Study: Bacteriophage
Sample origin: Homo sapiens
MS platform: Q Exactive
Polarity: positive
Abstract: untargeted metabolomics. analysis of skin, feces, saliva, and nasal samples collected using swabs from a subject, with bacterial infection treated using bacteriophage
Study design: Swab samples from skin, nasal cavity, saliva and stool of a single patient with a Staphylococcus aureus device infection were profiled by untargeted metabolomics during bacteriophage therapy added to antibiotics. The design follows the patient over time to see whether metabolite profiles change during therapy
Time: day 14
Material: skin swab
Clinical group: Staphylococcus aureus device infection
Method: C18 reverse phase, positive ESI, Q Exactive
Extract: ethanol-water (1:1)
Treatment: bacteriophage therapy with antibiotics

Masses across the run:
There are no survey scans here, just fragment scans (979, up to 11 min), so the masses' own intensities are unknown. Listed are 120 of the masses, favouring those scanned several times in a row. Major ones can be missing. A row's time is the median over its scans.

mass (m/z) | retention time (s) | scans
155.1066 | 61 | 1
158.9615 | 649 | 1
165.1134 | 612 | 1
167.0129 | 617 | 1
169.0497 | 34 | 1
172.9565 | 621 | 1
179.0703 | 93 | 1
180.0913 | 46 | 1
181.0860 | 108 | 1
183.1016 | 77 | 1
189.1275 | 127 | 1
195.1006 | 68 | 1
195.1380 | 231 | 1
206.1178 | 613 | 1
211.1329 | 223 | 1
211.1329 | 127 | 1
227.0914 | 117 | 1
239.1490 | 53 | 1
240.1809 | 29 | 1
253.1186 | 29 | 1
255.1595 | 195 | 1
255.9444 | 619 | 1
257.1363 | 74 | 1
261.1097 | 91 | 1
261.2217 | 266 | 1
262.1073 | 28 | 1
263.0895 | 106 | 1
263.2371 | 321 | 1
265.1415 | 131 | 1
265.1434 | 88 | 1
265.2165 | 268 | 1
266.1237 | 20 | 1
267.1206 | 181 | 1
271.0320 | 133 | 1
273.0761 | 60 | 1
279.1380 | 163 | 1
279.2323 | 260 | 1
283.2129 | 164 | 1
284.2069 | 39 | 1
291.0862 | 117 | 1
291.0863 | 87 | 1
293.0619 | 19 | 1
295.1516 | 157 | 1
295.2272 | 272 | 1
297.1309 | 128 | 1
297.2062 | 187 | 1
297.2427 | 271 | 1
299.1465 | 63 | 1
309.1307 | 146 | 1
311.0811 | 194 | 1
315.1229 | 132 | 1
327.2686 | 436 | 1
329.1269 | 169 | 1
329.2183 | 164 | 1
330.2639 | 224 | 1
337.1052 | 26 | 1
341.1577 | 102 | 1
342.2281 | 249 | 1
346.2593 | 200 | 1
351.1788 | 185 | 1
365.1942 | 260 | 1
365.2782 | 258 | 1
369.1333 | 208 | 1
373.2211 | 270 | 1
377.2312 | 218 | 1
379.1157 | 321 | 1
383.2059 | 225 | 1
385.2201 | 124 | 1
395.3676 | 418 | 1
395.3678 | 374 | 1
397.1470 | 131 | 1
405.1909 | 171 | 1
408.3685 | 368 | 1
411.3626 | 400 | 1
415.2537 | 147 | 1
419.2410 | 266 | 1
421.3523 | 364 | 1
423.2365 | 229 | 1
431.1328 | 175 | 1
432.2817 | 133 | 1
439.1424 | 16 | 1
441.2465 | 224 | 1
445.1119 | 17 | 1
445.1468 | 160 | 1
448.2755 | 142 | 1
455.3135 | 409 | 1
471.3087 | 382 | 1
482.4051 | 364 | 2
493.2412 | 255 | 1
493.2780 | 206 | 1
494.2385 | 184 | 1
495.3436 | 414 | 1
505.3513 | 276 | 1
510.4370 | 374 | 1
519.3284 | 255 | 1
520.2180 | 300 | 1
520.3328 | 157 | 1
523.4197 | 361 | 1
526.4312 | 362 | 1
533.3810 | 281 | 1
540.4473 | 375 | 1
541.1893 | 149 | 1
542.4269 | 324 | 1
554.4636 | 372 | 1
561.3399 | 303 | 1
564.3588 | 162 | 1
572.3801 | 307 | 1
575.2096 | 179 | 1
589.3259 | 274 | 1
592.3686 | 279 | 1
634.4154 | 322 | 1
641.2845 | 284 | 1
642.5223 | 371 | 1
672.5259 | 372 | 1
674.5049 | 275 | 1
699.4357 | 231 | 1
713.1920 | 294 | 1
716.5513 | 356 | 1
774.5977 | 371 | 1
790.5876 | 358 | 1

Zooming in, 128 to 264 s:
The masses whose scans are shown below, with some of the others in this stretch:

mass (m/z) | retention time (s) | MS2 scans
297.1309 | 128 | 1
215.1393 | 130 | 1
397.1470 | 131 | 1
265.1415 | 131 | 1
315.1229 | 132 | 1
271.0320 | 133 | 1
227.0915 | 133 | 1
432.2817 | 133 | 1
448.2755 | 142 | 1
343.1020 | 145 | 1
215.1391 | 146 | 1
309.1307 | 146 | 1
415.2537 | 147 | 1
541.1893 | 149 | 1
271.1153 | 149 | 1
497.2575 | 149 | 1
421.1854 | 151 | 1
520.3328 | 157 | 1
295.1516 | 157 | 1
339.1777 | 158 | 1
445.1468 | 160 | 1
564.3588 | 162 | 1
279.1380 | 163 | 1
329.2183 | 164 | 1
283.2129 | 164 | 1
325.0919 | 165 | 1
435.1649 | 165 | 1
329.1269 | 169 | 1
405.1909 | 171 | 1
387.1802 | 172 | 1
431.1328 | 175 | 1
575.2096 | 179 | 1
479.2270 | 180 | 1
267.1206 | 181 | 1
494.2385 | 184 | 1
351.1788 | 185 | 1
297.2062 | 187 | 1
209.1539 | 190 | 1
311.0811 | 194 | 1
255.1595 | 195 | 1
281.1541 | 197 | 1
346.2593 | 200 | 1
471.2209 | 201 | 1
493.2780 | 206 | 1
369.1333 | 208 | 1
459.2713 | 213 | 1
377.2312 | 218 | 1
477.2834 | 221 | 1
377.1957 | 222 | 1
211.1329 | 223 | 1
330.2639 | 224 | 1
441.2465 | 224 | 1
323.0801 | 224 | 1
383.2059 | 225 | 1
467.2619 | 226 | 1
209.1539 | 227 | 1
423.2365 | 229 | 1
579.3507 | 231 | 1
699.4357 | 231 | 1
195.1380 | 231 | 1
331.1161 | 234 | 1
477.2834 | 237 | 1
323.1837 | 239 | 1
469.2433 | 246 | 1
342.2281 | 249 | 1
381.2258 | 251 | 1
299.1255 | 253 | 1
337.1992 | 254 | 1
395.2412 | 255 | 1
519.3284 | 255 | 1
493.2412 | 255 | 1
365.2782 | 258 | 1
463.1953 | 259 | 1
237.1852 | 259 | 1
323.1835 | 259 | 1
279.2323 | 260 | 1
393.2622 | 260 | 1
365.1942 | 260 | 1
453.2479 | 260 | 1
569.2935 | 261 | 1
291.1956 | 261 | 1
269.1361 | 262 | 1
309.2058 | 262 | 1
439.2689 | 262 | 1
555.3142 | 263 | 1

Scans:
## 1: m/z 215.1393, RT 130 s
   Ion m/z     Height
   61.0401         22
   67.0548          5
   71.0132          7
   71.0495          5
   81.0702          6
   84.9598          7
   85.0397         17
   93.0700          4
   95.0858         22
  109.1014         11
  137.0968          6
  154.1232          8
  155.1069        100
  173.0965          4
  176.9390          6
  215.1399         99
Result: [M+H]+ of C10H18N2O3; best candidate, uncertain: Dethiobiotin, CC1NC(=O)NC1CCCCCC(=O)O.
Structure candidates for C10H18N2O3 [M+H]+, most likely first: Dethiobiotin, CC1NC(=O)NC1CCCCCC(=O)O 58%; not listed 42%
Peak assignments: 67.0548 C5H7+; 71.0132 C3H3O2+; 71.0495 C4H7O+; 81.0702 C6H9+; 85.0397 C3H5N2O+; 93.0700 C7H9+; 95.0858 C7H11+; 109.1014 C8H13+; 137.0968 C9H13O+; 154.1232 C9H16NO+; 155.1069 C9H15O2+; 215.1399 precursor

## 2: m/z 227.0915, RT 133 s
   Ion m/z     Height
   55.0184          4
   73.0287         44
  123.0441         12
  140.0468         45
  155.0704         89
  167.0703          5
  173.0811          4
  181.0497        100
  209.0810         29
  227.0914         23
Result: Likely COc1cc(C(=O)CCO)cc(OC)c1O (C11H14O5, [M+H]+).
Structure candidates for C11H14O5 [M+H]+, most likely first: COc1cc(C(=O)CCO)cc(OC)c1O 73%; not listed 27%
Peak assignments: 55.0184 C3H3O+; 73.0287 C3H5O2+; 123.0441 C7H7O2+; 140.0468 C7H8O3+•; 155.0704 C8H11O3+ (piece *c1cc(OC)c(O)c(OC)c1); 167.0703 C9H11O3+; 173.0811 C8H13O4+; 181.0497 C9H9O4+; 209.0810 C11H13O4+; 227.0914 precursor

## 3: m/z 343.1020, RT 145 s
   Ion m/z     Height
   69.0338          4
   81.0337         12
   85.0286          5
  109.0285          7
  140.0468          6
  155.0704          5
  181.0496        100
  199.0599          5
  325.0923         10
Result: [M+H-H2O]+ of C15H20O10; a weak lead is COc1cc(C(=O)OCC2OC(O)C(O)C(O)C2O)cc(OC)c1O or something close to it.
Peak assignments: 69.0338 C4H5O+; 81.0337 C5H5O+; 85.0286 C4H5O2+; 109.0285 C6H5O2+; 155.0704 C8H11O3+; 181.0496 C9H9O4+; 199.0599 C9H11O5+; 325.0923 C15H17O8+

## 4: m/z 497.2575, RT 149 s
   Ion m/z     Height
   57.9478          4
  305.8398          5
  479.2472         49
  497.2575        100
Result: [M+Na]+ of C20H42O12; a weak lead is OCCOCCOCCOCCOCCOOCCOCCOCCOCCOCCO or something close to it. This ion alone may not settle the call.
Peak assignments: 479.2472 C20H40NaO11+; 497.2575 precursor

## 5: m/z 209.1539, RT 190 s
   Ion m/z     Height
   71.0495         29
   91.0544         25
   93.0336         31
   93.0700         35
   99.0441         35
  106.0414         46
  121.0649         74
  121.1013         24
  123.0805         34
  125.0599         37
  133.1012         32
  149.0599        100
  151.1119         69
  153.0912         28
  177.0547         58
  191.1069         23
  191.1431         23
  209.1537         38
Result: Ion C13H21O2+, likely [M+H]+ of C13H20O2; structure open.
Peak assignments: 71.0495 C4H7O+; 91.0544 C7H7+; 93.0336 C6H5O+; 93.0700 C7H9+; 99.0441 C5H7O2+; 106.0414 C7H6O+•; 121.0649 C8H9O+; 121.1013 C9H13+; 123.0805 C8H11O+; 125.0599 C7H9O2+; 133.1012 C10H13+; 151.1119 C10H15O+; 153.0912 C9H13O2+; 191.1431 C13H19O+; 209.1537 precursor

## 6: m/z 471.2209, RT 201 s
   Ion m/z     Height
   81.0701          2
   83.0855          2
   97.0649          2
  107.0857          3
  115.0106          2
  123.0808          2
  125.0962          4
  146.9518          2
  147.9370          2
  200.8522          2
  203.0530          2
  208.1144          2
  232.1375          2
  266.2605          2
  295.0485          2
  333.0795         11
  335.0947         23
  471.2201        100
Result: Ion C21H36NaO10+, likely [M+Na]+ of C21H36O10; structure open.
Structure candidates for C21H36O10 [M+Na]+, most likely first: C=CC(C)(CCC=C(C)C)OC1OC(COC2OC(CO)C(O)C2O)C(O)C(O)C1O 21%; Linalyl beta-vicianoside, C=CC(C)(CCC=C(C)C)OC1OC(COC2OCC(O)C(O)C2O)C(O)C(O)C1O 15%; not listed 64%
Peak assignments: 81.0701 C6H9+; 83.0855 C6H11+; 97.0649 C6H9O+; 107.0857 C8H11+; 123.0808 C8H11O+; 125.0962 C8H13O+; 203.0530 C6H12NaO6+; 333.0795 C11H18NaO10+; 335.0947 C11H20NaO10+; 471.2201 precursor

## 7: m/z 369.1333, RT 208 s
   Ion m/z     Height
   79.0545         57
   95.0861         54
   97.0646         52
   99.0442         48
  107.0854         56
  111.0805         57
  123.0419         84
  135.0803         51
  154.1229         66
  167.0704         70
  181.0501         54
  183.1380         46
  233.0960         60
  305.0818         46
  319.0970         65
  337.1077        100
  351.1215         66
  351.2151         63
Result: Tentative composition C21H21O6+.
Peak assignments: 79.0545 C6H7+; 95.0861 C7H11+; 97.0646 C6H9O+; 99.0442 C5H7O2+; 107.0854 C8H11+; 111.0805 C7H11O+; 135.0803 C9H11O+; 167.0704 C9H11O3+; 181.0501 C9H9O4+; 233.0960 C17H13O+; 305.0818 C19H13O4+; 319.0970 C20H15O4+; 337.1077 C20H17O5+

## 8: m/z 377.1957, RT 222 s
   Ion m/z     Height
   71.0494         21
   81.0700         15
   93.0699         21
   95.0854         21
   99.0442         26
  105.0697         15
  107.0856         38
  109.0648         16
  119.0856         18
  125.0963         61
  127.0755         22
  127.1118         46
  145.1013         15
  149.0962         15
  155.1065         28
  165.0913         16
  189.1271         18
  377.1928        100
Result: Ranked ion formulas (unconfirmed): C21H29O6+, score 0.86. Assuming C21H29O6+: assigned product ions: 189.1271 C13H17O+, 165.0913 C10H13O2+, 155.1065 C9H15O2+, 149.0962 C10H13O+, 145.1013 C11H13+, 127.1118 C8H15O+, 127.0755 C7H11O2+, 125.0963 C8H13O+, 119.0856 C9H11+, 109.0648 C7H9O+, 107.0856 C8H11+, 105.0697 C8H9+, 99.0442 C5H7O2+, 95.0854 C7H11+, 93.0699 C7H9+, 81.0700 C6H9+, 71.0494 C4H7O+. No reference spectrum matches.

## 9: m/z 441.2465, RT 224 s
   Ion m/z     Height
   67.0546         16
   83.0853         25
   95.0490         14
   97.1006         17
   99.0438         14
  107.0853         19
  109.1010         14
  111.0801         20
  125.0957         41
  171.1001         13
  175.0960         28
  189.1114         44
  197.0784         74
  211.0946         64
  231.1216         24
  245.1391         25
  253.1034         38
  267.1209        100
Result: Tentative composition C21H38NaO8+. This ion alone may not settle the call.
Peak assignments: 67.0546 C5H7+; 83.0853 C6H11+; 95.0490 C6H7O+; 97.1006 C7H13+; 99.0438 C5H7O2+; 107.0853 C8H11+; 109.1010 C8H13+; 111.0801 C7H11O+; 125.0957 C8H13O+; 171.1001 C7H16NaO3+; 175.0960 C8H15O4+; 189.1114 C9H17O4+; 197.0784 C8H14NaO4+; 211.0946 C9H16NaO4+; 245.1391 C12H21O5+; 267.1209 C12H20NaO5+

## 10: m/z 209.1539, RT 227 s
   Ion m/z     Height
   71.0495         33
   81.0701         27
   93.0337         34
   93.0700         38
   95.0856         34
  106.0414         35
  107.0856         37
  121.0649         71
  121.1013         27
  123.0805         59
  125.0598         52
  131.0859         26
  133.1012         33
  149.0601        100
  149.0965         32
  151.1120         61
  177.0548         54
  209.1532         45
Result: Ion C13H21O2+, likely [M+H]+ of C13H20O2; structure open.
Peak assignments: 71.0495 C4H7O+; 81.0701 C6H9+; 93.0337 C6H5O+; 93.0700 C7H9+; 95.0856 C7H11+; 106.0414 C7H6O+•; 107.0856 C8H11+; 121.0649 C8H9O+; 121.1013 C9H13+; 123.0805 C8H11O+; 125.0598 C7H9O2+; 131.0859 C10H11+; 133.1012 C10H13+; 149.0965 C10H13O+; 151.1120 C10H15O+; 209.1532 precursor

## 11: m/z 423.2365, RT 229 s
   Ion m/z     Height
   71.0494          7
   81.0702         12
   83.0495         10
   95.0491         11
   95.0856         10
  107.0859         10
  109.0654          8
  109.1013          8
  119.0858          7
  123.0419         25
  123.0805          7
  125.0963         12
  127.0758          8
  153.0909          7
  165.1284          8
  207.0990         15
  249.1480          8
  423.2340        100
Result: Tentative composition C21H36NaO7+. A better scan would help confirm this.
Peak assignments: 71.0494 C4H7O+; 81.0702 C6H9+; 83.0495 C5H7O+; 95.0491 C6H7O+; 95.0856 C7H11+; 107.0859 C8H11+; 109.0654 C7H9O+; 109.1013 C8H13+; 119.0858 C9H11+; 123.0419 C5H8NaO2+; 123.0805 C8H11O+; 125.0963 C8H13O+; 127.0758 C7H11O2+; 153.0909 C9H13O2+; 165.1284 C11H17O+; 207.0990 C10H16NaO3+; 249.1480 C15H21O3+; 423.2340 precursor

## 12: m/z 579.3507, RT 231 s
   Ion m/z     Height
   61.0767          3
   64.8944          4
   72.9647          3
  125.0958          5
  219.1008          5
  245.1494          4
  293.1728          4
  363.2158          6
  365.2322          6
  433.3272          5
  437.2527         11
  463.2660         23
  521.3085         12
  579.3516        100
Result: By mass alone: 125.0958 C8H13O+, 61.0767 C2H9N2+. Ranked ion formulas (unconfirmed): C28H47N6O7+, score 0.12. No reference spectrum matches.

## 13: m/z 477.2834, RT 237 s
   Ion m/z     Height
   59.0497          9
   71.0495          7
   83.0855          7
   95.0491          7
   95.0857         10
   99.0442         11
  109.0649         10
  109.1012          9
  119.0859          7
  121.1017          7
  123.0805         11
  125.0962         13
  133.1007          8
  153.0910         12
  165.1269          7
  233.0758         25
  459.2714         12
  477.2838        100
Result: Tentative composition C25H42NaO7+. A better scan would help confirm this.
Peak assignments: 59.0497 C3H7O+; 71.0495 C4H7O+; 83.0855 C6H11+; 95.0491 C6H7O+; 95.0857 C7H11+; 99.0442 C5H7O2+; 109.0649 C7H9O+; 109.1012 C8H13+; 119.0859 C9H11+; 121.1017 C9H13+; 123.0805 C8H11O+; 125.0962 C8H13O+; 133.1007 C10H13+; 153.0910 C9H13O2+; 165.1269 C11H17O+; 459.2714 C25H40NaO6+; 477.2838 precursor

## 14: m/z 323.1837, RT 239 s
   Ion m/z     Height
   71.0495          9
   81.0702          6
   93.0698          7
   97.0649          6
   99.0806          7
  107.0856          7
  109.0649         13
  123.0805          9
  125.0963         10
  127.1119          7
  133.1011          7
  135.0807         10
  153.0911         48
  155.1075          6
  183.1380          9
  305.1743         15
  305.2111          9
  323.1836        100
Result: Mass differences fit H2O to 305.1743. By mass alone: 135.0807 C9H11O+, 133.1011 C10H13+, 127.1119 C8H15O+, 125.0963 C8H13O+, 123.0805 C8H11O+, 109.0649 C7H9O+, 107.0856 C8H11+, 99.0806 C6H11O+, 97.0649 C6H9O+, 93.0698 C7H9+, 81.0702 C6H9+, 71.0495 C4H7O+. No formula scored well. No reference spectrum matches.

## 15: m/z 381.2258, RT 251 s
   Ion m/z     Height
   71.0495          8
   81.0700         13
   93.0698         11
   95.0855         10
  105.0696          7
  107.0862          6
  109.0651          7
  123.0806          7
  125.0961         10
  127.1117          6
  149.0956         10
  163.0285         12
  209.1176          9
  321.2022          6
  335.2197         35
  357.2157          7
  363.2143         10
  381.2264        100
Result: Tentative composition C19H34NaO6+. This ion alone may not settle the call.
Peak assignments: 71.0495 C4H7O+; 81.0700 C6H9+; 93.0698 C7H9+; 95.0855 C7H11+; 105.0696 C8H9+; 107.0862 C8H11+; 109.0651 C7H9O+; 123.0806 C8H11O+; 125.0961 C8H13O+; 127.1117 C8H15O+; 149.0956 C10H13O+; 209.1176 C12H17O3+; 335.2197 C18H32NaO4+; 363.2143 C19H32NaO5+; 381.2264 precursor

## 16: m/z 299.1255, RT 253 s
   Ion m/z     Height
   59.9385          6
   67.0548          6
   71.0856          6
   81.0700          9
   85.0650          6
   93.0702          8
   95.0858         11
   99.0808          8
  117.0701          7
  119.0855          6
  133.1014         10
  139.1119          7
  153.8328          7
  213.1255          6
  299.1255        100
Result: Tentative composition C16H20NaO4+.
Peak assignments: 67.0548 C5H7+; 71.0856 C5H11+; 81.0700 C6H9+; 85.0650 C5H9O+; 93.0702 C7H9+; 95.0858 C7H11+; 99.0808 C6H11O+; 117.0701 C9H9+; 119.0855 C9H11+; 133.1014 C10H13+; 139.1119 C9H15O+; 213.1255 C13H18NaO+; 299.1255 precursor

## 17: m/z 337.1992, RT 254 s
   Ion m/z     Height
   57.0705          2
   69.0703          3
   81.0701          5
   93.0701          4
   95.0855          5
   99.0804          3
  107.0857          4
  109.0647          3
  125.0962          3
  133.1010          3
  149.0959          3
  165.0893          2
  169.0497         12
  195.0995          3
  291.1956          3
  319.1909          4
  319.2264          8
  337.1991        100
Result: Tentative composition C17H30NaO5+. A better scan would help confirm this.
Peak assignments: 57.0705 C4H9+; 69.0703 C5H9+; 81.0701 C6H9+; 93.0701 C7H9+; 95.0855 C7H11+; 99.0804 C6H11O+; 107.0857 C8H11+; 109.0647 C7H9O+; 125.0962 C8H13O+; 133.1010 C10H13+; 149.0959 C10H13O+; 165.0893 C8H14NaO2+; 169.0497 C8H9O4+; 195.0995 C9H16NaO3+; 337.1991 precursor

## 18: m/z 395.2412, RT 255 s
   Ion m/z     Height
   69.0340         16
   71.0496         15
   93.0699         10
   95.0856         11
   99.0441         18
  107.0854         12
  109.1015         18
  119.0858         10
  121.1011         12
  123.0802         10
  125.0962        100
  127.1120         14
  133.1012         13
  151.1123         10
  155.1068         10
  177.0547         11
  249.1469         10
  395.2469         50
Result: By mass alone: 155.1068 C9H15O2+, 151.1123 C10H15O+, 133.1012 C10H13+, 127.1120 C8H15O+, 125.0962 C8H13O+, 123.0802 C8H11O+, 121.1011 C9H13+, 119.0858 C9H11+, 109.1015 C8H13+, 107.0854 C8H11+, 99.0441 C5H7O2+, 95.0856 C7H11+, 93.0699 C7H9+, 71.0496 C4H7O+, 69.0340 C4H5O+. No formula scored well. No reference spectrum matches. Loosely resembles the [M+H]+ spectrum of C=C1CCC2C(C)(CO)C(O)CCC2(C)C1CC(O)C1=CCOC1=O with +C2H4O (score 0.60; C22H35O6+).

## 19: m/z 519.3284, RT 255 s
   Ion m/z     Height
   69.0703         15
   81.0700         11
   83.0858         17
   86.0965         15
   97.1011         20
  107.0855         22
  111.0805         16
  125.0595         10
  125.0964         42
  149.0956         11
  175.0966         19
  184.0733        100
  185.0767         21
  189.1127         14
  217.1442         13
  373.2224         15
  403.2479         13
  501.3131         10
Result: By mass alone: 125.0964 C8H13O+, 125.0595 C7H9O2+, 111.0805 C7H11O+, 107.0855 C8H11+, 97.1011 C7H13+, 86.0965 C5H12N+, 83.0858 C6H11+, 81.0700 C6H9+, 69.0703 C5H9+. No formula scored well. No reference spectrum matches.

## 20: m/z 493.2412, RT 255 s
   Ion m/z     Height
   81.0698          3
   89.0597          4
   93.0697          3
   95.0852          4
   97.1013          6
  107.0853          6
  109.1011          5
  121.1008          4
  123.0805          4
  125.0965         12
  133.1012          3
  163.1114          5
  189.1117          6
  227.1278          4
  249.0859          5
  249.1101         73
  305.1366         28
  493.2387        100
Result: Ion C24H38NaO9+, likely [M+Na]+ of C24H38O9; structure open.
Peak assignments: 81.0698 C6H9+; 89.0597 C4H9O2+; 93.0697 C7H9+; 95.0852 C7H11+; 97.1013 C7H13+; 107.0853 C8H11+; 109.1011 C8H13+; 121.1008 C9H13+; 123.0805 C8H11O+; 125.0965 C8H13O+; 133.1012 C10H13+; 163.1114 C11H15O+; 189.1117 C9H17O4+; 227.1278 C12H19O4+; 249.1101 C12H18NaO4+; 305.1366 C15H22NaO5+; 493.2387 precursor

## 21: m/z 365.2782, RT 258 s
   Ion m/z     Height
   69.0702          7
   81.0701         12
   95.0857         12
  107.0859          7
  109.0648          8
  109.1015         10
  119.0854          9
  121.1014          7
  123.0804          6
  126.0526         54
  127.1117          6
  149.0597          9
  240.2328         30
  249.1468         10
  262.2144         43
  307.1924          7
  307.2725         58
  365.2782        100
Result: Likely Lauramidopropyl betaine, CCCCCCCCCCCC(=O)NCCC[N+](C)(C)CC(=O)[O-] or a close isomer (C19H38N2O3, [M+Na]+).
Peak assignments: 69.0702 C5H9+; 81.0701 C6H9+; 95.0857 C7H11+; 107.0859 C8H11+; 109.0648 C7H9O+; 109.1015 C8H13+; 119.0854 C9H11+; 121.1014 C9H13+; 123.0804 C8H11O+; 126.0526 C4H9NNaO2+; 127.1117 C8H15O+; 149.0597 C9H9O2+; 240.2328 C15H30NO+; 249.1468 C13H22NaO3+; 262.2144 C15H29NNaO+; 307.2725 C17H36N2NaO+; 365.2782 precursor

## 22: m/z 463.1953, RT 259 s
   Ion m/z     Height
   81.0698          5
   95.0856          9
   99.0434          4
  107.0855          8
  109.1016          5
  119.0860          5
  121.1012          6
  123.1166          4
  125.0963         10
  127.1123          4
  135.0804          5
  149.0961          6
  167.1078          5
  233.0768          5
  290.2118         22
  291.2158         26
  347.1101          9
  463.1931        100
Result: Tentative composition C22H32NaO9+. A better scan would help confirm this.
Peak assignments: 81.0698 C6H9+; 95.0856 C7H11+; 99.0434 C5H7O2+; 107.0855 C8H11+; 109.1016 C8H13+; 119.0860 C9H11+; 121.1012 C9H13+; 123.1166 C9H15+; 125.0963 C8H13O+; 127.1123 C8H15O+; 135.0804 C9H11O+; 149.0961 C10H13O+; 347.1101 C16H20NaO7+; 463.1931 precursor

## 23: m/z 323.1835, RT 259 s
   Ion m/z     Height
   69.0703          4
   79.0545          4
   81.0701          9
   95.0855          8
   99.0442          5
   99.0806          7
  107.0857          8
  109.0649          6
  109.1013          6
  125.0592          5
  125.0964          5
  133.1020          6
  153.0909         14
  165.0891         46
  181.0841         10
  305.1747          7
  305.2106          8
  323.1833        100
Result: By mass alone: 125.0964 C8H13O+, 109.1013 C8H13+, 109.0649 C7H9O+, 107.0857 C8H11+, 99.0806 C6H11O+, 99.0442 C5H7O2+, 95.0855 C7H11+, 81.0701 C6H9+, 79.0545 C6H7+, 69.0703 C5H9+. No formula scored well. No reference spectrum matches.

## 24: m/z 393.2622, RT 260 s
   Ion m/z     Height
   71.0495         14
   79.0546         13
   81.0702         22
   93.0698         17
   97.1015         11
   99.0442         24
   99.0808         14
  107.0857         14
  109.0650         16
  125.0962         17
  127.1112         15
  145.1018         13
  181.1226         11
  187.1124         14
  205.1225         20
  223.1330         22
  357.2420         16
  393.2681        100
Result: Mass differences fit 2 H2O to 357.2420. By mass alone: 145.1018 C11H13+, 125.0962 C8H13O+, 109.0650 C7H9O+, 107.0857 C8H11+, 99.0808 C6H11O+, 99.0442 C5H7O2+, 97.1015 C7H13+, 93.0698 C7H9+, 81.0702 C6H9+, 79.0546 C6H7+, 71.0495 C4H7O+. No formula scored well. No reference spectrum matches.

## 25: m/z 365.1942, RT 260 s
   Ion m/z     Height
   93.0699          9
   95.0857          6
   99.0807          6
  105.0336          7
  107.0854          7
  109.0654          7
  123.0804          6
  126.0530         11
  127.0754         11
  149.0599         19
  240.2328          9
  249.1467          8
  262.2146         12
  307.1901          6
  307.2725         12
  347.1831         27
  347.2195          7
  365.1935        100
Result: Tentative composition C18H30NaO6+.
Peak assignments: 93.0699 C7H9+; 95.0857 C7H11+; 99.0807 C6H11O+; 105.0336 C7H5O+; 107.0854 C8H11+; 109.0654 C7H9O+; 123.0804 C8H11O+; 127.0754 C7H11O2+; 149.0599 C9H9O2+; 249.1467 C13H22NaO3+; 307.1901 C18H27O4+; 347.1831 C18H28NaO5+; 365.1935 precursor

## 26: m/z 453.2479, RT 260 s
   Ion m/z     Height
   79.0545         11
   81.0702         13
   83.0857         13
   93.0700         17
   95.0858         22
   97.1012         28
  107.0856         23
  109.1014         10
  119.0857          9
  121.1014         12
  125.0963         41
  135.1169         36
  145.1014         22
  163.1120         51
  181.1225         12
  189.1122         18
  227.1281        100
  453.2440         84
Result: Appears at about the same time as scan 20, and the two masses fit one molecule, C24H38O9, as [M+Na]+ there and [M+H-H2O]+ here. Without that clue: The ion at 227.1281 would be the monomer if this is a proton-bound dimer. Ranked ion formulas (unconfirmed): C24H37O8+, score 0.77. Assuming C24H37O8+: fragment formulas: 227.1281 C12H19O4+, 189.1122 C9H17O4+, 181.1225 C11H17O2+, 163.1120 C11H15O+, 145.1014 C11H13+, 135.1169 C10H15+, 125.0963 C8H13O+, 121.1014 C9H13+, 119.0857 C9H11+, 109.1014 C8H13+, 107.0856 C8H11+, 97.1012 C7H13+, 95.0858 C7H11+, 93.0700 C7H9+, 83.0857 C6H11+, 81.0702 C6H9+, 79.0545 C6H7+. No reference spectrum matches.

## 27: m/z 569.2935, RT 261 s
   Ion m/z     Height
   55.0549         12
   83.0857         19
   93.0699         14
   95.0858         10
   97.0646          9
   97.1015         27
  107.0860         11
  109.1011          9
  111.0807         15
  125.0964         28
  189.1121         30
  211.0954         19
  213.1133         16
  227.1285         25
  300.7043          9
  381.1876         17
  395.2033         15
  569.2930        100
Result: Tentative composition C27H46NaO11+.
Peak assignments: 55.0549 C4H7+; 83.0857 C6H11+; 93.0699 C7H9+; 95.0858 C7H11+; 97.0646 C6H9O+; 97.1015 C7H13+; 107.0860 C8H11+; 109.1011 C8H13+; 111.0807 C7H11O+; 125.0964 C8H13O+; 189.1121 C9H17O4+; 213.1133 C11H17O4+; 227.1285 C12H19O4+; 381.1876 C18H30NaO7+; 395.2033 C19H32NaO7+; 569.2930 precursor

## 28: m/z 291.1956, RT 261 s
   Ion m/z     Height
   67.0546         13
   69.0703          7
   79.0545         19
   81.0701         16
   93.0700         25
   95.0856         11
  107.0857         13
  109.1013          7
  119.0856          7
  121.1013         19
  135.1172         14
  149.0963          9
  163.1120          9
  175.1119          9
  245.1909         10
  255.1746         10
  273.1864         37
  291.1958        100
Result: Composition C18H27O3+; not identified further.
Peak assignments: 67.0546 C5H7+; 69.0703 C5H9+; 79.0545 C6H7+; 81.0701 C6H9+; 93.0700 C7H9+; 95.0856 C7H11+; 107.0857 C8H11+; 109.1013 C8H13+; 119.0856 C9H11+; 121.1013 C9H13+; 135.1172 C10H15+; 149.0963 C10H13O+; 163.1120 C11H15O+; 175.1119 C12H15O+; 245.1909 C17H25O+; 255.1746 C18H23O+; 291.1958 precursor

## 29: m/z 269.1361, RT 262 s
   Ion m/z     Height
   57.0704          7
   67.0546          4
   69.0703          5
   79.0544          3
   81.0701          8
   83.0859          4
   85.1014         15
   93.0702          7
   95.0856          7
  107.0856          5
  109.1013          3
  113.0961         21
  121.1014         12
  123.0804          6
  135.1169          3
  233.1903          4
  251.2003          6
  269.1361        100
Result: Ion C12H22NaO5+, likely [M+Na]+ of C12H22O5; structure open. This ion alone may not settle the call.
Peak assignments: 57.0704 C4H9+; 67.0546 C5H7+; 69.0703 C5H9+; 79.0544 C6H7+; 81.0701 C6H9+; 83.0859 C6H11+; 85.1014 C6H13+; 93.0702 C7H9+; 95.0856 C7H11+; 107.0856 C8H11+; 109.1013 C8H13+; 113.0961 C7H13O+; 121.1014 C9H13+; 123.0804 C8H11O+; 135.1169 C10H15+; 269.1361 precursor

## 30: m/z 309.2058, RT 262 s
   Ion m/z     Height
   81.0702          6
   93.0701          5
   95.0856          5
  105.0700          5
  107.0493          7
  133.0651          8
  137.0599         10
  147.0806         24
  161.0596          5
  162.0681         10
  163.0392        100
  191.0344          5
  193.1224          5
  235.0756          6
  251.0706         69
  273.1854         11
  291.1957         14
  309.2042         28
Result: Tentative composition C18H29O4+. A better scan would help confirm this.
Peak assignments: 81.0702 C6H9+; 93.0701 C7H9+; 95.0856 C7H11+; 105.0700 C8H9+; 107.0493 C7H7O+; 133.0651 C9H9O+; 137.0599 C8H9O2+; 147.0806 C10H11O+; 161.0596 C10H9O2+; 162.0681 C10H10O2+•; 163.0392 C9H7O3+; 193.1224 C12H17O2+; 273.1854 C18H25O2+; 291.1957 C18H27O3+; 309.2042 precursor

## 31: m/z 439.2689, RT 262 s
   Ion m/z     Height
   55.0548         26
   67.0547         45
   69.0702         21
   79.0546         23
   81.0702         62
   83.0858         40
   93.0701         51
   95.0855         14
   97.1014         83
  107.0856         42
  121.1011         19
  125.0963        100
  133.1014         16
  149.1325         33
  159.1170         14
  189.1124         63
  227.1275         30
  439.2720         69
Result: Tentative composition C24H39O7+.
Peak assignments: 55.0548 C4H7+; 67.0547 C5H7+; 69.0702 C5H9+; 79.0546 C6H7+; 81.0702 C6H9+; 83.0858 C6H11+; 93.0701 C7H9+; 95.0855 C7H11+; 97.1014 C7H13+; 107.0856 C8H11+; 121.1011 C9H13+; 125.0963 C8H13O+; 133.1014 C10H13+; 149.1325 C11H17+; 159.1170 C12H15+; 189.1124 C9H17O4+; 227.1275 C12H19O4+; 439.2720 precursor

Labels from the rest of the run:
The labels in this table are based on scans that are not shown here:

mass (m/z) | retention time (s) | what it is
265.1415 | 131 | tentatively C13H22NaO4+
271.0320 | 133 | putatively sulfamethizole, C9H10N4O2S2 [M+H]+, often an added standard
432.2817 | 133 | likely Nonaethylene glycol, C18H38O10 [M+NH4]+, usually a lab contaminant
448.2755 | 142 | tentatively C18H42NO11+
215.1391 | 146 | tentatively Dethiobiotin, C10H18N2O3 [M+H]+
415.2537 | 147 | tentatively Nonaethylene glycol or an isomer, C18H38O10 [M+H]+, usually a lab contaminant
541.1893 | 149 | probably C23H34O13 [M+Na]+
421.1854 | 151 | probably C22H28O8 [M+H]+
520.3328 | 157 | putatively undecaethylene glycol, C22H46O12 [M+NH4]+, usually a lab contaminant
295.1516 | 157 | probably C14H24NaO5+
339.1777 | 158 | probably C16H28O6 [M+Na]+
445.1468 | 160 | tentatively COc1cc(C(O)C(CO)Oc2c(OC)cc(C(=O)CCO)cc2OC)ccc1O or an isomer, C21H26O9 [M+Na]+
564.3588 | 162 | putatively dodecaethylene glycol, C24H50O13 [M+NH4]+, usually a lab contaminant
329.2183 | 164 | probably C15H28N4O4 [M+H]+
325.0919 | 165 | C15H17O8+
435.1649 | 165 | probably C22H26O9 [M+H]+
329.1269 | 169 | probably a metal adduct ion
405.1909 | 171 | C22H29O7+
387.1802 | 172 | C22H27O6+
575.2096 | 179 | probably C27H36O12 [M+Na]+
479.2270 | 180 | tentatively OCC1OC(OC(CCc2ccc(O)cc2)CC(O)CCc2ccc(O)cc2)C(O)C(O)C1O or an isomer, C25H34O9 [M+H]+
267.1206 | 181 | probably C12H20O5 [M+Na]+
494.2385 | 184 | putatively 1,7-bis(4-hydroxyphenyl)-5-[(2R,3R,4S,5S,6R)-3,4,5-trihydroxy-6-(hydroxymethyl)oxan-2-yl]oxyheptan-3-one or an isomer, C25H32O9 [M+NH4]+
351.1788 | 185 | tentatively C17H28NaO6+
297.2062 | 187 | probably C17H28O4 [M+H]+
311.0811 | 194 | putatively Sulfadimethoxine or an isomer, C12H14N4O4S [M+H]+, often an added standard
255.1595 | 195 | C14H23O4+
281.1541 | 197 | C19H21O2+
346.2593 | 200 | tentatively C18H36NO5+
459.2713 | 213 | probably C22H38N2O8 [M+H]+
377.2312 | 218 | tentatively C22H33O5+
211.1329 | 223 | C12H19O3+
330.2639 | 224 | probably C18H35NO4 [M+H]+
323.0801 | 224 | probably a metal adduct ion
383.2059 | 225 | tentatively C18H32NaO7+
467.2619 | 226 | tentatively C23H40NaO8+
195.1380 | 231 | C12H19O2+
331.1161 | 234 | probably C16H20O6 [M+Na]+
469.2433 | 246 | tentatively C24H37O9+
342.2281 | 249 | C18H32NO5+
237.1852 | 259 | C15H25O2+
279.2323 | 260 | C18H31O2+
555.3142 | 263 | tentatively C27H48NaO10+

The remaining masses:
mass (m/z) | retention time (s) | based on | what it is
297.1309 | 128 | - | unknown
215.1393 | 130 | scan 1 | tentatively Dethiobiotin, C10H18N2O3 [M+H]+
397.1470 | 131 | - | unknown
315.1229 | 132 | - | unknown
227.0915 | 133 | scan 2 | likely COc1cc(C(=O)CCO)cc(OC)c1O, C11H14O5 [M+H]+
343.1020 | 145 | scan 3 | tentatively COc1cc(C(=O)OCC2OC(O)C(O)C(O)C2O)cc(OC)c1O or an isomer, C15H20O10 [M+H-H2O]+
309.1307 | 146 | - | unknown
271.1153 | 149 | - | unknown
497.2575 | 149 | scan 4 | tentatively OCCOCCOCCOCCOCCOOCCOCCOCCOCCOCCO or an isomer, C20H42O12 [M+Na]+, usually a lab contaminant
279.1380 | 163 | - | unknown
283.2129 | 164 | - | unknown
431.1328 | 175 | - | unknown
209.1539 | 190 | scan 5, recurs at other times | probably C13H20O2 [M+H]+ (perhaps background, or a peak's tail)
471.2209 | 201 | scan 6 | probably C21H36O10 [M+Na]+
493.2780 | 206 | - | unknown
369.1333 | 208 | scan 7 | tentatively C21H21O6+
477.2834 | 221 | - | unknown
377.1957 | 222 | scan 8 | unknown
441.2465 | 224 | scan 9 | tentatively C21H38NaO8+
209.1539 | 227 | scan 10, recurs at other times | probably C13H20O2 [M+H]+ (perhaps background, or a peak's tail)
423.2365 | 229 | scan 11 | tentatively C21H36NaO7+
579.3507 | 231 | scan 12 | unknown
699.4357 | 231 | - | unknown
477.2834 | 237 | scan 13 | tentatively C25H42NaO7+
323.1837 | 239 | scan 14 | unknown
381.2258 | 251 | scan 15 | tentatively C19H34NaO6+
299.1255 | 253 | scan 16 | tentatively C16H20NaO4+
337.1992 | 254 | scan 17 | tentatively C17H30NaO5+
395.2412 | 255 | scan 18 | unknown
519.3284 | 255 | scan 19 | unknown
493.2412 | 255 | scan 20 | probably C24H38O9 [M+Na]+
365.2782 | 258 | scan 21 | likely Lauramidopropyl betaine or an isomer, C19H38N2O3 [M+Na]+, usually a lab contaminant
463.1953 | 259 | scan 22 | tentatively C22H32NaO9+
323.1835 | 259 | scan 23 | unknown
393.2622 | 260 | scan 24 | unknown
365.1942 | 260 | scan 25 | tentatively C18H30NaO6+
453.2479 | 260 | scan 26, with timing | probably [M+H-H2O]+ of the molecule that gives 493.2412 (C24H38O9)
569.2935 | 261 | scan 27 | tentatively C27H46NaO11+
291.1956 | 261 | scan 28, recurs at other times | C18H27O3+ (perhaps background, or a peak's tail)
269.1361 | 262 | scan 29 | probably C12H22O5 [M+Na]+
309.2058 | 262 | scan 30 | tentatively C18H29O4+
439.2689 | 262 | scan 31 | tentatively C24H39O7+

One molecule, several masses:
- At 255 s, 2 masses probably come from one molecule, C24H38O9: 493.2412 [M+Na]+ and 453.2479 [M+H-H2O]+.